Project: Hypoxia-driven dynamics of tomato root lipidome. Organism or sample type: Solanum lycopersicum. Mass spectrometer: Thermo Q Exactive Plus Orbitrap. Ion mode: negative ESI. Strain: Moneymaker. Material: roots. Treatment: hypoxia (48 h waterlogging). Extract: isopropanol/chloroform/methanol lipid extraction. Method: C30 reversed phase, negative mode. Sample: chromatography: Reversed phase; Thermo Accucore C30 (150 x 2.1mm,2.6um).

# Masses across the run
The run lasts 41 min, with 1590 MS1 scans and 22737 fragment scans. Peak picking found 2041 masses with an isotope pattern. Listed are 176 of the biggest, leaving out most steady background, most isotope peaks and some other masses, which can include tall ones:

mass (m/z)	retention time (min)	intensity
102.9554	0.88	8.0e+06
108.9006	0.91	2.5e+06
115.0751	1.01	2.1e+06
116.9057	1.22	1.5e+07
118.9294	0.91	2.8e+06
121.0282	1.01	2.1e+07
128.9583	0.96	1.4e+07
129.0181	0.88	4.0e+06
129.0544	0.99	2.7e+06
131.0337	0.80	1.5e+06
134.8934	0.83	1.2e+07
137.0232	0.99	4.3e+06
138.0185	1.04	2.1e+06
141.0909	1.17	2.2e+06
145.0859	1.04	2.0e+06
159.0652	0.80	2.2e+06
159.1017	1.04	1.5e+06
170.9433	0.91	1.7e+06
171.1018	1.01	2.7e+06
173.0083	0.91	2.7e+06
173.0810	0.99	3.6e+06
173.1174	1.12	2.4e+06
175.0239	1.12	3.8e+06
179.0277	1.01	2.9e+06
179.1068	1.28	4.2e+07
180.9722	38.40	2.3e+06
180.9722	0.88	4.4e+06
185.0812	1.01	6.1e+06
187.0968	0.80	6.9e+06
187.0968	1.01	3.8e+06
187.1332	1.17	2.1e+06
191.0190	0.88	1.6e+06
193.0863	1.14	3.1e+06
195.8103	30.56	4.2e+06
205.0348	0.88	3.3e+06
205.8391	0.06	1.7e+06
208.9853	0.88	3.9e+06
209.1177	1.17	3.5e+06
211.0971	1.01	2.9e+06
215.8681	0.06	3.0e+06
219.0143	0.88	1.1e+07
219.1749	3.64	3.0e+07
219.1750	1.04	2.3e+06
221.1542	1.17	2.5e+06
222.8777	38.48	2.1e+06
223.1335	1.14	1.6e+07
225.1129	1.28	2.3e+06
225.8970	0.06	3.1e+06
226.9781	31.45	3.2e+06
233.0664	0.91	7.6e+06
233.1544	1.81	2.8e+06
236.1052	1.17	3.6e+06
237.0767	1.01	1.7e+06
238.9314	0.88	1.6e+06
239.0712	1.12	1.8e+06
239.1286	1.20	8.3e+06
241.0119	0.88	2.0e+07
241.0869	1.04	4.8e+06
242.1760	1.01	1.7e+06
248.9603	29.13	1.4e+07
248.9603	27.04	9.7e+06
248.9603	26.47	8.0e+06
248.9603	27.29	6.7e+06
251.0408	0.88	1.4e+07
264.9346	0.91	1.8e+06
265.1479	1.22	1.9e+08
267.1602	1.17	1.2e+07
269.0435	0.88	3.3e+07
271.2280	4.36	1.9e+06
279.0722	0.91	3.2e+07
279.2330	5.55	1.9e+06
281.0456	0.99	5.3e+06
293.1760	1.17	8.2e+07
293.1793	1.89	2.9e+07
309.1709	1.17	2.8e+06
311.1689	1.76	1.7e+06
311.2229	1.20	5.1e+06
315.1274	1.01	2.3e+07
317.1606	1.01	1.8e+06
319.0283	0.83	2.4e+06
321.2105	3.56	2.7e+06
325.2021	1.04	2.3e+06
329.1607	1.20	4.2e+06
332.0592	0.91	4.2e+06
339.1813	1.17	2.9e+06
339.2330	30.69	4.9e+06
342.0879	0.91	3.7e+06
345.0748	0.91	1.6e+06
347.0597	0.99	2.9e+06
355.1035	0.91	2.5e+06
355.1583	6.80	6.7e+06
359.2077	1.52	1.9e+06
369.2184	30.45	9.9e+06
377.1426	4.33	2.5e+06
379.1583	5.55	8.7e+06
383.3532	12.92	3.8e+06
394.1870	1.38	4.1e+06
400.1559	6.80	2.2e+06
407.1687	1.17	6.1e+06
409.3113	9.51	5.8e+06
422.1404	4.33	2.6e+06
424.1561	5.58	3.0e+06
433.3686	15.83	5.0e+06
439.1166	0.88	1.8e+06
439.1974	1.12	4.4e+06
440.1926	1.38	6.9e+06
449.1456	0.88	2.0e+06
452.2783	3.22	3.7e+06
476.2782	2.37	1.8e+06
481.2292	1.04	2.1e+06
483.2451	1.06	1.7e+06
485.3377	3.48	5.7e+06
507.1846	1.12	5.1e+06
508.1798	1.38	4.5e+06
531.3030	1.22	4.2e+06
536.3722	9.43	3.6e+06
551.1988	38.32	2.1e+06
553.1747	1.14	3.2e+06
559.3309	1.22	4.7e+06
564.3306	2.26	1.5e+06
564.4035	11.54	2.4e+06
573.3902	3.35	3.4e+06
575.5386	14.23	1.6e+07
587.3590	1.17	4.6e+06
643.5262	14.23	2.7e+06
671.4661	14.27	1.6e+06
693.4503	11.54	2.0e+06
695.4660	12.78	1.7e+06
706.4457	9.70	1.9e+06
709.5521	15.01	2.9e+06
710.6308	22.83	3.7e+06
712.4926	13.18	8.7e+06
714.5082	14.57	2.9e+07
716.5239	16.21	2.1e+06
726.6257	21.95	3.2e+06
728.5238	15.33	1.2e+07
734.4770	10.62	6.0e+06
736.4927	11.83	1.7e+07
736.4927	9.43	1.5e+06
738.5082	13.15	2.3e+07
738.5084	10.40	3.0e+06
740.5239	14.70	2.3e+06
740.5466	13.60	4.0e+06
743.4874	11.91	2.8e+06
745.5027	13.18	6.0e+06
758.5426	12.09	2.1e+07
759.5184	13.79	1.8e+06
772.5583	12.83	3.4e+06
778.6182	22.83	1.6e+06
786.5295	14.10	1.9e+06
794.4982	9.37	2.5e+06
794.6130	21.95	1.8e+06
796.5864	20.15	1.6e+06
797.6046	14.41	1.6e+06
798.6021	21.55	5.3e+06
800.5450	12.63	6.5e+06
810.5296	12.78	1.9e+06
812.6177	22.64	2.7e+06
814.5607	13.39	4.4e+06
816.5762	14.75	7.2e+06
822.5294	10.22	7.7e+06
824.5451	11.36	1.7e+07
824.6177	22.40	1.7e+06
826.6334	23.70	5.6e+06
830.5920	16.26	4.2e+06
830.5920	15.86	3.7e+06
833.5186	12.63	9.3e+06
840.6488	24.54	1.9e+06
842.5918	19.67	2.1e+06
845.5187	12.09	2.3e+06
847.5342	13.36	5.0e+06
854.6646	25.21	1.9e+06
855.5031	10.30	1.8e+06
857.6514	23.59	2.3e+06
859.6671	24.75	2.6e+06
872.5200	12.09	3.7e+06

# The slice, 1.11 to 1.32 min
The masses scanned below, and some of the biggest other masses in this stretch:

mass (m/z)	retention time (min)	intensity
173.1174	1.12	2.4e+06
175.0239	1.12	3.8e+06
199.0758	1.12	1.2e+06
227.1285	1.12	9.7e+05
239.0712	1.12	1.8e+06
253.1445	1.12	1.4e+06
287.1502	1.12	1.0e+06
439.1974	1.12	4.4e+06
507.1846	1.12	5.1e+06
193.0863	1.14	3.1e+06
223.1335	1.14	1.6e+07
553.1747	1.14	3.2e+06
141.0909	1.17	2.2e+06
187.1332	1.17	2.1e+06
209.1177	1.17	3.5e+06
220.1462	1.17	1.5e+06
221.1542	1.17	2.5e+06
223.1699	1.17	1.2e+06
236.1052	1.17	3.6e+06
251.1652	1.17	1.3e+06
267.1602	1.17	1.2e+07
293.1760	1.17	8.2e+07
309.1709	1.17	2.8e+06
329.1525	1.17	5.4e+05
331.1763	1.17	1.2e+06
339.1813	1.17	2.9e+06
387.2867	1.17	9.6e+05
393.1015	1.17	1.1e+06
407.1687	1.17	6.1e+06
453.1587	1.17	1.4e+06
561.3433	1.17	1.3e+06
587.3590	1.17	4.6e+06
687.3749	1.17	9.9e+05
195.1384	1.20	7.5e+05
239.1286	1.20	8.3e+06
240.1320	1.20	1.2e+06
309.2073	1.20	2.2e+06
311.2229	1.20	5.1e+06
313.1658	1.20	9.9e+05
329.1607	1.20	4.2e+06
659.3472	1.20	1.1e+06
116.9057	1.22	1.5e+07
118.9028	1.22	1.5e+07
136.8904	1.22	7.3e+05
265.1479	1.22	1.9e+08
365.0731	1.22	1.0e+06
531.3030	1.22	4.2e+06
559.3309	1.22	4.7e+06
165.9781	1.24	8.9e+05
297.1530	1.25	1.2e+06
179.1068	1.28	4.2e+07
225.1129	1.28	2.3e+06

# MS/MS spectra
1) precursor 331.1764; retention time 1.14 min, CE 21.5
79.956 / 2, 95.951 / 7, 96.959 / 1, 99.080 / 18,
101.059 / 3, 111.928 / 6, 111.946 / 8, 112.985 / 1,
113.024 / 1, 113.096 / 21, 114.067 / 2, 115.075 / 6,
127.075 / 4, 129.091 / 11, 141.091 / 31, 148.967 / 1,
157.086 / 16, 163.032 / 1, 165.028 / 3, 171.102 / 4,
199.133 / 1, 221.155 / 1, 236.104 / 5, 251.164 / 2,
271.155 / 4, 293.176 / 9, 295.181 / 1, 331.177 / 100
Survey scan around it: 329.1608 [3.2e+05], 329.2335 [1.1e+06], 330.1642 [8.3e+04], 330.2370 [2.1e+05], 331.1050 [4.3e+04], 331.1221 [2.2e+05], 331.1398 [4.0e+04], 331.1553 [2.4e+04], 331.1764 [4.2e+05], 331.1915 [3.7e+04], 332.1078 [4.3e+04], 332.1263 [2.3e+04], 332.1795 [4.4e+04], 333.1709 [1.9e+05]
Best ion formula, uncertain: C16H27O7-. This ion alone may not settle the call.

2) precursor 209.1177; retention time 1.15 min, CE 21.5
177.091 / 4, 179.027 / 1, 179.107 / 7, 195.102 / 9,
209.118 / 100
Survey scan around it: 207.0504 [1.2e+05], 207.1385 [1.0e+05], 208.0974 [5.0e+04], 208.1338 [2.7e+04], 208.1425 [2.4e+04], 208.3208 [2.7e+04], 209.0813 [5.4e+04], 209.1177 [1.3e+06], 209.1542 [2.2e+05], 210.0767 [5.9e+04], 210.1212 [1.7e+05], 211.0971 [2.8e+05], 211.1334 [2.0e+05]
Ion formula C12H17O3-; adduct and structure open. Estimated probability 0.90.
Annotated peaks: 209.118 = precursor | 195.102 = C11H15O3- (CH2 lost) | 179.107 = C11H15O2- (CH2O lost) | 177.091 = C11H13O2- (CH4O lost)

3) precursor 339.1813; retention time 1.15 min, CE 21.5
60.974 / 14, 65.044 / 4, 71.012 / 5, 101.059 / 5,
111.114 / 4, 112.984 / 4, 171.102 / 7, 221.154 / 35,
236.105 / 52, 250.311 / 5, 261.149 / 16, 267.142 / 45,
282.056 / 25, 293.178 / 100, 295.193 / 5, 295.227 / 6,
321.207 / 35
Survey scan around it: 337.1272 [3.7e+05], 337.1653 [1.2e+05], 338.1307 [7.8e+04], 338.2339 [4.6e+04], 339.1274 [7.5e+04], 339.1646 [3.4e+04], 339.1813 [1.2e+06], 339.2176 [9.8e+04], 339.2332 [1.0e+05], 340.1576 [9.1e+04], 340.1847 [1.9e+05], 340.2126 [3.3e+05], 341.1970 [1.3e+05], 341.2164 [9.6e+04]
Ion formula C18H27O6-; adduct and structure open. This scan alone may not settle the call.

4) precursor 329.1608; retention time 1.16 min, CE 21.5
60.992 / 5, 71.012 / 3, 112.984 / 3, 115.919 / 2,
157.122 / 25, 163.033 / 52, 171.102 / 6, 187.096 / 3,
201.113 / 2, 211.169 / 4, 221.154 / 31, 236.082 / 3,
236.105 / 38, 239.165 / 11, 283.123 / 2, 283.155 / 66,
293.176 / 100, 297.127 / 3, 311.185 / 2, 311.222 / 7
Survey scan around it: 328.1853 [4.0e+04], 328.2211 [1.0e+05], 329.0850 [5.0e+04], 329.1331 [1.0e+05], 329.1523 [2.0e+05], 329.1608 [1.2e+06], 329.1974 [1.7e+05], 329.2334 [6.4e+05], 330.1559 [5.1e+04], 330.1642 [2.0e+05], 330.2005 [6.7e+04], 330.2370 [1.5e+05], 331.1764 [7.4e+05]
Best ion formula, uncertain: C16H25O7-. This scan alone may not settle the call. Estimated probability 0.80. The spectrum may be mixed.
Annotated peaks: 283.155 = C15H23O5- (CH2O2 lost) | 239.165 = C14H23O3- (C2H2O4 lost) | 236.105 = C13H16O4-• | 221.154 = C14H21O2- | 157.122 = C9H17O2-

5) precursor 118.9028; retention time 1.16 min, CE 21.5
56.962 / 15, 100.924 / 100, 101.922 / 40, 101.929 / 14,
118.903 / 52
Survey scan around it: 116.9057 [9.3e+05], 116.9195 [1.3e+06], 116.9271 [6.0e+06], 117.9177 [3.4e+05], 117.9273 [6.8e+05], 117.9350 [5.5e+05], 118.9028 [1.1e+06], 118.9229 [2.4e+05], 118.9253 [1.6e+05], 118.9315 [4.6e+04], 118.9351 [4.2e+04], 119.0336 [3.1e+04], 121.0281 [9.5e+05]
Likely inorganic or metal-containing ion. This scan alone may not settle the call. Estimated probability 0.78.

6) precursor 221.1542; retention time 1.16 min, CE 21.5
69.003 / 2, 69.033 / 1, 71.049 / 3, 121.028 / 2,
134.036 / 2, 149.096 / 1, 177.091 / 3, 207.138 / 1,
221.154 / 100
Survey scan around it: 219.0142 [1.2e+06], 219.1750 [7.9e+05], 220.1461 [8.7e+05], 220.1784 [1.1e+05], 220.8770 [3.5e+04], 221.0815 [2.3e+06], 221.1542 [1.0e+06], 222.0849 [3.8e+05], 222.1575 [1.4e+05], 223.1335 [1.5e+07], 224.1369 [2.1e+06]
Comes out with scan 3, which has this ion among its fragments, so it may be a piece formed before the scan. From this scan alone: Best ion formula, uncertain: C14H21O2-. This scan alone may not settle the call. The spectrum may be mixed.

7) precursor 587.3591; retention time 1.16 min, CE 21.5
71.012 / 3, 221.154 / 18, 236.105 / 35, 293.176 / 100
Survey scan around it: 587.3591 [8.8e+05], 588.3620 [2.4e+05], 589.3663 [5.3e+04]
Comes out with scan 3, and together they fit one molecule, C17H26O4, as [M+HCOO]- there and [2M-H]- here. That would make the ion C34H51O8-.
Annotated peaks: 293.176 = C17H25O4- | 236.105 = C13H16O4-• | 221.154 = C14H21O2-

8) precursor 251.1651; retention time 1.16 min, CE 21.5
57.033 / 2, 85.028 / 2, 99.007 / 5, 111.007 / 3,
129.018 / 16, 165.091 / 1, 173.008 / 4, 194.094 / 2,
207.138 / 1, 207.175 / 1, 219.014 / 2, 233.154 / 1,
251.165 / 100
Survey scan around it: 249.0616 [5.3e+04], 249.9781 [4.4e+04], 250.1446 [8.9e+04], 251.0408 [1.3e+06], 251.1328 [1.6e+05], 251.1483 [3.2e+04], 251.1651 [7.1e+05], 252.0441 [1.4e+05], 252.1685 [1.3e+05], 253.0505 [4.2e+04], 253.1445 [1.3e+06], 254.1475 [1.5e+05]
Best ion formula, uncertain: C15H23O3-. The spectrum may be mixed.

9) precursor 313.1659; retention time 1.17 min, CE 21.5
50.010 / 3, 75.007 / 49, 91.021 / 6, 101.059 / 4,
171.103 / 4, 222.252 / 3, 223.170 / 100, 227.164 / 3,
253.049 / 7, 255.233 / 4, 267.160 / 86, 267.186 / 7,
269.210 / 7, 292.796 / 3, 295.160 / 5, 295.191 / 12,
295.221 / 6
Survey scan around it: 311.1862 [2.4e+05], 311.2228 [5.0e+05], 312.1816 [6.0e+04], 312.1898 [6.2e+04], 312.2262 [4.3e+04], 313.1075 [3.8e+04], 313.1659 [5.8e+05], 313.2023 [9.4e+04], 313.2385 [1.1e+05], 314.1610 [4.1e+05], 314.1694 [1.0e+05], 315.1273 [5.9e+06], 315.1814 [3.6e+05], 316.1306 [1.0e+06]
Best ion formula, uncertain: C16H25O6-. Estimated probability 0.64.
Annotated peaks: 267.160 = C15H23O4- (CH2O2 lost) | 223.170 = C14H23O2- (C2H2O4 lost) | 171.103 = C9H15O3-

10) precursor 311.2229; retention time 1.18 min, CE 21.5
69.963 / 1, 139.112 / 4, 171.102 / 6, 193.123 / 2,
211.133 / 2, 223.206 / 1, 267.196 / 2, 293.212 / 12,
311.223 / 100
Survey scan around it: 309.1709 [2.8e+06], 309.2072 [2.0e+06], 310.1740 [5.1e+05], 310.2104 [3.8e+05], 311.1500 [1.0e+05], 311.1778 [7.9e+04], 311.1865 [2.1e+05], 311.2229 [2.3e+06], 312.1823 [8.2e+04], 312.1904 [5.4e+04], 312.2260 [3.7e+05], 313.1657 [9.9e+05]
Ion formula C18H31O4-; adduct and structure open. Estimated probability 1.00.
Annotated peaks: 311.223 = precursor | 293.212 = C18H29O3- (H2O lost) | 267.196 = C16H27O3- (C2H4O lost) | 223.206 = C15H27O- (C3H4O3 lost) | 211.133 = C12H19O3- | 193.123 = C12H17O2- | 171.102 = C9H15O3-

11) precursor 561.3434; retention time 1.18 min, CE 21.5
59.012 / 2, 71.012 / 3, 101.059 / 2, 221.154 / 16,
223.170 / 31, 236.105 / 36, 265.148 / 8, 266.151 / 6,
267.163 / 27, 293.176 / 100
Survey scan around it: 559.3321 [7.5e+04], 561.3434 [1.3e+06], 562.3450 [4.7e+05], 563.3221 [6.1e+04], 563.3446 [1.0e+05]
Best ion formula, uncertain: C32H49O8-. Estimated probability 0.57.
Annotated peaks: 293.176 = C17H25O4- | 236.105 = C13H16O4-• | 223.170 = C14H23O2- | 221.154 = C14H21O2-

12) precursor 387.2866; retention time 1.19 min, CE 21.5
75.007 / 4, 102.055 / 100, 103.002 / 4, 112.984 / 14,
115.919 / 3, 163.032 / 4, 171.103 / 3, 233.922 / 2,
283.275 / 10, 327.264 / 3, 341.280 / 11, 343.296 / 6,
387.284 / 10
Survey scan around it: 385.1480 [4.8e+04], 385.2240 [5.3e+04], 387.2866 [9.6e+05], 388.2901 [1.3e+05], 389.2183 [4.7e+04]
Best ion formula, uncertain: C20H39N2O5-.

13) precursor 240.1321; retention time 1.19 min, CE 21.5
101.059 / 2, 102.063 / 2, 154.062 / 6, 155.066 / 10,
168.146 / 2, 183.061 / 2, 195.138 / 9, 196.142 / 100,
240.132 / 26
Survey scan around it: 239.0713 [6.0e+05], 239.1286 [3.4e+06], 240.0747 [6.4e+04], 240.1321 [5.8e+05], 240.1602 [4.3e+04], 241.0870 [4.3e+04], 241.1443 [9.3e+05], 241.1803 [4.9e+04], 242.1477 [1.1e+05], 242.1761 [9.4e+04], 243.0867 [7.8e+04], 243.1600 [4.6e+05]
Best ion formula, uncertain: C13H19O4-. What was isolated is the M+1 isotope of that ion.

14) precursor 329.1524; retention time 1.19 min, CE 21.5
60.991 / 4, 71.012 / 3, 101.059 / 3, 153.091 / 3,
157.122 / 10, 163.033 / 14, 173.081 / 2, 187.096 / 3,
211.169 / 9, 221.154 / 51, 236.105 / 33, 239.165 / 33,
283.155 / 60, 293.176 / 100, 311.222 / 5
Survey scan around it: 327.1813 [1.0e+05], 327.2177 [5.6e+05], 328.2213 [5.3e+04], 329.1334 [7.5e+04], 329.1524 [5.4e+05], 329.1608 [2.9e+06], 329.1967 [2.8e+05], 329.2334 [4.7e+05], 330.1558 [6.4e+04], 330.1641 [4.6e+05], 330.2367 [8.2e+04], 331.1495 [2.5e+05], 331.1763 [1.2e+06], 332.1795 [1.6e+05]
Elutes with scan 3, and together they fit one molecule, C17H26O4, as [M+HCOO]- there and [M+Cl]- here. The ion is then C17H26ClO4-.
Annotated peaks: 293.176 = C17H25O4- (HCl lost) | 239.165 = C14H23O3- (C3H3ClO lost) | 221.154 = C14H21O2- | 211.169 = C13H23O2- | 163.033 = C10H8Cl-

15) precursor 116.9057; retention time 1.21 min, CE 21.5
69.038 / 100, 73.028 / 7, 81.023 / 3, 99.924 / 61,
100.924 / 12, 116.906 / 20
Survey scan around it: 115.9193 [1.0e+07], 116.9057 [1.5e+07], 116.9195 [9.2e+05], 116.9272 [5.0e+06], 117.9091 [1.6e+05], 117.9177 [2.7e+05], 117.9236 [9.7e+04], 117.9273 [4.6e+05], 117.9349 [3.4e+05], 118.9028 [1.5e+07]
Likely inorganic or metal-containing ion. This scan alone may not settle the call. Estimated probability 0.78.

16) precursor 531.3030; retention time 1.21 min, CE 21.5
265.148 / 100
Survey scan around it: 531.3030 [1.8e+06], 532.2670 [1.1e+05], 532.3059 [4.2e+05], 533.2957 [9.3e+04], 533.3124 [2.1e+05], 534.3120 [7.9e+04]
Ion formula C24H51O8S2-; adduct and structure open. This ion alone may not settle the call. Estimated probability 0.98.
Annotated peaks: 265.148 = C12H25O4S-

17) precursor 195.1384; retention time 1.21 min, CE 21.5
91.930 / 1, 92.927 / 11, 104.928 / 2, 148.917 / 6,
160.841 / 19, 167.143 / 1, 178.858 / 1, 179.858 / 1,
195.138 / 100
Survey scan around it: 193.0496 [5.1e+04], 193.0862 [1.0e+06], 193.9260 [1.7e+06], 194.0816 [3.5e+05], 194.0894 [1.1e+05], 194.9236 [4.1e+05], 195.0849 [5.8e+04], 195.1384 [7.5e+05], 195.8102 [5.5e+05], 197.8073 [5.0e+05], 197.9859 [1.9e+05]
Likely inorganic or metal-containing ion. Estimated probability 0.80. The spectrum may be mixed.

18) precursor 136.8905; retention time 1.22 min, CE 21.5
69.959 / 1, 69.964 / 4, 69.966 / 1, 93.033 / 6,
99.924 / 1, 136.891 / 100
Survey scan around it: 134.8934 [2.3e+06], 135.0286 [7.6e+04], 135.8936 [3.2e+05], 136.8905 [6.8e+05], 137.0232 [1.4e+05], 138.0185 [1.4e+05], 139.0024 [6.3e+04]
Likely inorganic or metal-containing ion. This scan alone may not settle the call. Estimated probability 0.78.

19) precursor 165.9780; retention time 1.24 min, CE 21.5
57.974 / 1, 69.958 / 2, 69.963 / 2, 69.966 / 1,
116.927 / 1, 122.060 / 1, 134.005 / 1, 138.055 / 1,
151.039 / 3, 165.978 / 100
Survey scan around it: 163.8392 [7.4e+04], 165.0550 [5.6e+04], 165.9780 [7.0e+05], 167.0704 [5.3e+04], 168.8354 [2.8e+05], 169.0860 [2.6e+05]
Likely inorganic or metal-containing ion. This scan alone may not settle the call. Estimated probability 0.78.

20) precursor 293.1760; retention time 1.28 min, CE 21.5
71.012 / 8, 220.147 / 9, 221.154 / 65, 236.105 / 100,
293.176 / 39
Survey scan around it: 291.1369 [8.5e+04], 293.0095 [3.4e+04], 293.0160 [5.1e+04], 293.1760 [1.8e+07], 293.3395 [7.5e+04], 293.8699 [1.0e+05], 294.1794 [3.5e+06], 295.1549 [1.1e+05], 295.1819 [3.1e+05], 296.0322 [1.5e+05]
Comes out with scan 14, and the two masses fit one molecule, C17H26O4, as [M+Cl]- there and [M-H]- here. The ion is then C17H25O4-.
Annotated peaks: 293.176 = precursor | 236.105 = C13H16O4-• | 221.154 = C14H21O2- (C3H4O2 lost)

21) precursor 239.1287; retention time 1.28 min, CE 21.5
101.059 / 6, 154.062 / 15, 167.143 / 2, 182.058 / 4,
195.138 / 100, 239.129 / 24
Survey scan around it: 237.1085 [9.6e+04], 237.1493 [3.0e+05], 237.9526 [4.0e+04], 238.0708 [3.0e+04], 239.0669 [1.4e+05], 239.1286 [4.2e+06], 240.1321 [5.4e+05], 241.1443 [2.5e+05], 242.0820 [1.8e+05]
C13H19O4-; most likely C13H20O4 as [M-H]-. No structure assigned. Estimated probability 0.99.
Annotated peaks: 239.129 = precursor | 195.138 = C12H19O2- (CO2 lost)
Possible structures for C13H20O4 [M-H]- (probability): CC(C)CC(=O)C1=C(O)C(CC(C)C)OC1=O, p=7% | CC(C)(C)C(=O)C1(O)OC(=O)C=C1C(C)(C)C (in silico), p=7% | something else, p=86%

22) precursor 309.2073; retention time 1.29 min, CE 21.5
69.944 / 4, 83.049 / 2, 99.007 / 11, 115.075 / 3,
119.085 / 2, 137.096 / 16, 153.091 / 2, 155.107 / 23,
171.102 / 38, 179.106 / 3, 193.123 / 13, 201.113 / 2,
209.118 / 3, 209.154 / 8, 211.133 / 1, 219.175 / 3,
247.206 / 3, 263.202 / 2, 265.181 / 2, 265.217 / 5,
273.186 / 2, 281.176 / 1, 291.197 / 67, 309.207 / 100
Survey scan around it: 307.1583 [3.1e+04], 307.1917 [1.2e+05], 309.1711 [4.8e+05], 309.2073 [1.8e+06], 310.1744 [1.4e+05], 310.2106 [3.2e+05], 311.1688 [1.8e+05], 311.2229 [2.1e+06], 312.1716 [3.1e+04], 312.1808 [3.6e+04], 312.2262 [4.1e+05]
Ion formula C18H29O4-; adduct and structure open. Estimated probability 1.00.
Annotated peaks: 309.207 = precursor | 291.197 = C18H27O3- (H2O lost) | 265.217 = C17H29O2- (CO2 lost) | 247.206 = C17H27O- (CH2O3 lost) | 219.175 = C15H23O- (C3H6O3 lost) | 209.154 = C13H21O2- | 209.118 = C12H17O3- | 193.123 = C12H17O2- | 171.102 = C9H15O3-

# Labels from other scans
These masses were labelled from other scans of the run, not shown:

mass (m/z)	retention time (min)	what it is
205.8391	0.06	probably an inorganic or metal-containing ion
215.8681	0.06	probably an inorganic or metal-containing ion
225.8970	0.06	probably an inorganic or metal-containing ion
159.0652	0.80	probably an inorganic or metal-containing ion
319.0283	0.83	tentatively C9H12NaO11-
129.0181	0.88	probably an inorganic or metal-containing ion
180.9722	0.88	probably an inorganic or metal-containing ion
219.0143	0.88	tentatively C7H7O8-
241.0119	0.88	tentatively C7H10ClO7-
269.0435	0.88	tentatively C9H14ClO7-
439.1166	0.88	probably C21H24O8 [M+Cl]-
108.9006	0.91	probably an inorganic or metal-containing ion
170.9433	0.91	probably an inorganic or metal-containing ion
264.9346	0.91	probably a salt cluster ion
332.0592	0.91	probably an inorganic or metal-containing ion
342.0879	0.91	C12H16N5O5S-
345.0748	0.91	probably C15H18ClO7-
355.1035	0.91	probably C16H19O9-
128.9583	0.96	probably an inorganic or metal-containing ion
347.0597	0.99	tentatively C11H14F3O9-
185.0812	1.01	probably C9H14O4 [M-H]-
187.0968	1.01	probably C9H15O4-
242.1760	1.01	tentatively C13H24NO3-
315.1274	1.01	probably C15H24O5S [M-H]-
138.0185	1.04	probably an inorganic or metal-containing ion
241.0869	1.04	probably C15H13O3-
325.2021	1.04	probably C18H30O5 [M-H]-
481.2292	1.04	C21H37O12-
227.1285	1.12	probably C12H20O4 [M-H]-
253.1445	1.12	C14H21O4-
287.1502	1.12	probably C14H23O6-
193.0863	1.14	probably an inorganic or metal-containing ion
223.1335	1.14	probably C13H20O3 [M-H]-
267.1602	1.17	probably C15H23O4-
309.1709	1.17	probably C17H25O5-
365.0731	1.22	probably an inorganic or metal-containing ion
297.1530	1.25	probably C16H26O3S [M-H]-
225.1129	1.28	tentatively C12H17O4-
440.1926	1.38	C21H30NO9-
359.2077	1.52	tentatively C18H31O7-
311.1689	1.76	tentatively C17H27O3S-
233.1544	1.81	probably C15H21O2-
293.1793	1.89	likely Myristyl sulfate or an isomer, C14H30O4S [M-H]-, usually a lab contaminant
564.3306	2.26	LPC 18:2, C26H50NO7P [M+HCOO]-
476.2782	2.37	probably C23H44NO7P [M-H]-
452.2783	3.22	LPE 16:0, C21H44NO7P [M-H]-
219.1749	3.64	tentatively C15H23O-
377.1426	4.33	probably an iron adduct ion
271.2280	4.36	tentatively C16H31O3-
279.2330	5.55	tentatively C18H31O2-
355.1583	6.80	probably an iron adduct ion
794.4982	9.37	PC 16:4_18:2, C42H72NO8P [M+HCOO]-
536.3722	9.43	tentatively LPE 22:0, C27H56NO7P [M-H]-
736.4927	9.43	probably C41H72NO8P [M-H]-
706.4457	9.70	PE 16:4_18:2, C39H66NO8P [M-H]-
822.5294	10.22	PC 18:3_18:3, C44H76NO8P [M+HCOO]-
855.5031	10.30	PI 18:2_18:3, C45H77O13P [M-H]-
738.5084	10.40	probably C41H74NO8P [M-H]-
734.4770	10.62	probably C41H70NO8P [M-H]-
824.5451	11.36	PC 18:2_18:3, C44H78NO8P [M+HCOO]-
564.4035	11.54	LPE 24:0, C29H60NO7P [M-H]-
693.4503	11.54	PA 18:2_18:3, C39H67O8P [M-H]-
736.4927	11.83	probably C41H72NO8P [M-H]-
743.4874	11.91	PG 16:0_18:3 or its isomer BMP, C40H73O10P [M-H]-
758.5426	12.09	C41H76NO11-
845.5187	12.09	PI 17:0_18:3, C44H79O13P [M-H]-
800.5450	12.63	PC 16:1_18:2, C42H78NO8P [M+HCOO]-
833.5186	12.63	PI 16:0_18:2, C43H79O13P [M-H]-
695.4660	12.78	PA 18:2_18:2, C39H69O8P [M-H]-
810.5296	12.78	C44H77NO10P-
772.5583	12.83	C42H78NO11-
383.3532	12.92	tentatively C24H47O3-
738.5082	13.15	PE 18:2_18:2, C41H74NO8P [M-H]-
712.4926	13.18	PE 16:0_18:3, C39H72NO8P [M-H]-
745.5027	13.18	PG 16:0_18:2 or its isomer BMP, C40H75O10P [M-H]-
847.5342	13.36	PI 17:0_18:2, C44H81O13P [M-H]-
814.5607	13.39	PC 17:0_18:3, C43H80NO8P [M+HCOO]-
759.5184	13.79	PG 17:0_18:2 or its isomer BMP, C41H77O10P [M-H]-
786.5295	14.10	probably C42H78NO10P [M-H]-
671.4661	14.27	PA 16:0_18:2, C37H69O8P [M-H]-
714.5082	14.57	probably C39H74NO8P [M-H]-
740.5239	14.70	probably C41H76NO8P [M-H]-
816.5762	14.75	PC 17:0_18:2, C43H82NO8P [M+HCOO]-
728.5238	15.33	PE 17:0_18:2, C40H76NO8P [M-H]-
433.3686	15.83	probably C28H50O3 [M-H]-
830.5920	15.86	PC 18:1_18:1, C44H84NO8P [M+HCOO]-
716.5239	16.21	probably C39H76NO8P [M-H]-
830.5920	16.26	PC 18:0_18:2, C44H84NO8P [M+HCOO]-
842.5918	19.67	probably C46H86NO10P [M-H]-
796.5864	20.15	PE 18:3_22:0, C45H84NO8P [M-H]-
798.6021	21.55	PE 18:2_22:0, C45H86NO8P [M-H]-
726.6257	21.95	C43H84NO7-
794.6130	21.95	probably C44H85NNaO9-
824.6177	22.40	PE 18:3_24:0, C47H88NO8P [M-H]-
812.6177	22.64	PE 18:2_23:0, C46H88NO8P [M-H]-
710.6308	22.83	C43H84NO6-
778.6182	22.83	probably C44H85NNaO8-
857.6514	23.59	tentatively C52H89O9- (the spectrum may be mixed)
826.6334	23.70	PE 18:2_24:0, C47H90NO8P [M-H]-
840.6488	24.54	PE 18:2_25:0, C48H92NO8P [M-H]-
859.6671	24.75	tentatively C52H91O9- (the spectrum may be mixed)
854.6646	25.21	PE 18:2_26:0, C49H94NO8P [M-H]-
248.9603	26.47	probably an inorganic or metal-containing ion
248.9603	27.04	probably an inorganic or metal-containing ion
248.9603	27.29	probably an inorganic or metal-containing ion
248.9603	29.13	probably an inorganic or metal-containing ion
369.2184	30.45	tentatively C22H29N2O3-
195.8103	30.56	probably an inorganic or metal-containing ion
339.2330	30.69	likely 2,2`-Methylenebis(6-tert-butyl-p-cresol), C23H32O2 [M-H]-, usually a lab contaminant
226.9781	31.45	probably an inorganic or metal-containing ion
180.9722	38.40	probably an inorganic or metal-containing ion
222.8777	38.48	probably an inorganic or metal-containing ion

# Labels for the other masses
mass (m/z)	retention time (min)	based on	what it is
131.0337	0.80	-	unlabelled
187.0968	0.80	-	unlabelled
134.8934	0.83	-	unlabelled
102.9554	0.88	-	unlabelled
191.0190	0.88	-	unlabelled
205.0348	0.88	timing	probably [M-H]- of the molecule that gives 241.0119 (tentatively C7H10O7)
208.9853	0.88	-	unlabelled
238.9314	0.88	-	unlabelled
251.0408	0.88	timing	probably [M+HCOO]- of the molecule that gives 241.0119 (tentatively C7H10O7)
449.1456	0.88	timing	probably [M+HCOO]- of the molecule that gives 439.1166 (C21H24O8)
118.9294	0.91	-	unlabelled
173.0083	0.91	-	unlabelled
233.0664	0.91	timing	probably [M-H]- of the molecule that gives 269.0435 (tentatively C9H14O7)
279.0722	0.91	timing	probably [M+HCOO]- of the molecule that gives 269.0435 (tentatively C9H14O7)
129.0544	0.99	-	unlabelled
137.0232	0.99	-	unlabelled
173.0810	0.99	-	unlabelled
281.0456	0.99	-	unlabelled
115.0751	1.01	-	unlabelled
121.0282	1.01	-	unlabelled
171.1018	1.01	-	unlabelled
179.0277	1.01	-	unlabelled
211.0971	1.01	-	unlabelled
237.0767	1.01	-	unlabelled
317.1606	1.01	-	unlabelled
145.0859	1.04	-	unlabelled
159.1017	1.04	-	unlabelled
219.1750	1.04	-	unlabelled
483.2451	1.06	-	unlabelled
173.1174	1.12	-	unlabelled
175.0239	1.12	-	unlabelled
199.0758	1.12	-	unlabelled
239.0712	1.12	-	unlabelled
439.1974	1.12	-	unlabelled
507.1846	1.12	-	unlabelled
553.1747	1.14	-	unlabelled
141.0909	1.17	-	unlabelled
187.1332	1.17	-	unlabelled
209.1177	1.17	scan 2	C12H17O3-
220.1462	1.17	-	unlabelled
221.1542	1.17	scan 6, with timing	C14H21O2-, probably an in-source fragment of the molecule that gives 561.3433 (tentatively C32H49O8-)
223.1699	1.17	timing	probably an in-source fragment of the molecule that gives 561.3433 (tentatively C32H49O8-)
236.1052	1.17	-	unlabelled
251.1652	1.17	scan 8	tentatively C15H23O3- (the spectrum may be mixed)
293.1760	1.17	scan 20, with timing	probably [M-H]- of the molecule that gives 329.1525 (C17H26O4)
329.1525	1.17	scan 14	probably C17H26O4 [M+Cl]- (the spectrum may be mixed)
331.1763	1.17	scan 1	tentatively C16H27O7-
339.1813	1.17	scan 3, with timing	probably [M+HCOO]- of the molecule that gives 329.1525 (C17H26O4)
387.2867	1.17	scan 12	tentatively C20H39N2O5-
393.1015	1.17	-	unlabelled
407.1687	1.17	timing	probably [M+CF3COO]- of the molecule that gives 329.1525 (C17H26O4)
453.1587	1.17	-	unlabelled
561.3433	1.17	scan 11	tentatively C32H49O8-
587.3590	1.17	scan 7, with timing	probably [2M-H]- of the molecule that gives 329.1525 (C17H26O4)
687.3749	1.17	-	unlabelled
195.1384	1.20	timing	probably an in-source fragment of the molecule that gives 239.1286 (C13H20O4)
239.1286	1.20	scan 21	probably C13H20O4 [M-H]-
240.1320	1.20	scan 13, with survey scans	probably an isotope peak of 239.1286
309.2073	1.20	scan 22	C18H29O4-
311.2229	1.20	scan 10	C18H31O4-
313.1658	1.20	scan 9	tentatively C16H25O6-
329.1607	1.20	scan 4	tentatively C16H25O7- (the spectrum may be mixed)
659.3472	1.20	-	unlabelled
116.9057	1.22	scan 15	probably an inorganic or metal-containing ion
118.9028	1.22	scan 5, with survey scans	probably an isotope peak of 116.9057
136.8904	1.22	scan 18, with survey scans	probably an isotope peak of 134.8934
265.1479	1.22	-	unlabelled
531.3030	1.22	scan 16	probably C24H51O8S2-
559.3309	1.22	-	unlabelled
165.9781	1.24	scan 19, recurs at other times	probably an inorganic or metal-containing ion (perhaps background, or a peak's tail)
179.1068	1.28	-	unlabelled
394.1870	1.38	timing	probably [M-H]- of the molecule that gives 440.1926 (C20H29NO7)
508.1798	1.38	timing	probably [M+HCOO+HCOONa]- of the molecule that gives 440.1926 (C20H29NO7)
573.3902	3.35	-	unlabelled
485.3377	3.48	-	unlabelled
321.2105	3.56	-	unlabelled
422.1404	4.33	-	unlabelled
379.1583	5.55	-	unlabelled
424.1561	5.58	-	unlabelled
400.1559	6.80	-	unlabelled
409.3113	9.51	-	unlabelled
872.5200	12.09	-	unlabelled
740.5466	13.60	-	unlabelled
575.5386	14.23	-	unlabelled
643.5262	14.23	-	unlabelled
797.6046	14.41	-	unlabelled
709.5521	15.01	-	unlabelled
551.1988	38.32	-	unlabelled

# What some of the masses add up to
- At 0.88 min, 2 masses probably come from one molecule, C21H24O8: 439.1166 [M+Cl]- and 449.1456 [M+HCOO]-.
- At 0.88 min, 3 masses probably come from one molecule, C9H14O7: 269.0435 [M+Cl]-, 233.0664 [M-H]- and 279.0722 [M+HCOO]-.
- At 0.88 min, 3 masses probably come from one molecule, C7H10O7: 241.0119 [M+Cl]-, 205.0348 [M-H]- and 251.0408 [M+HCOO]-.
- At 1.17 min, 5 masses probably come from one molecule, C17H26O4: 329.1525 [M+Cl]-, 293.1760 [M-H]-, 339.1813 [M+HCOO]-, 407.1687 [M+CF3COO]- and 587.3590 [2M-H]-.
- At 1.20 min, 2 masses probably come from one molecule, C13H20O4: 239.1286 [M-H]- and 195.1384 fragment.
- At 1.38 min, 3 masses probably come from one molecule, C20H29NO7: 440.1926 [M+HCOO]-, 394.1870 [M-H]- and 508.1798 [M+HCOO+HCOONa]-.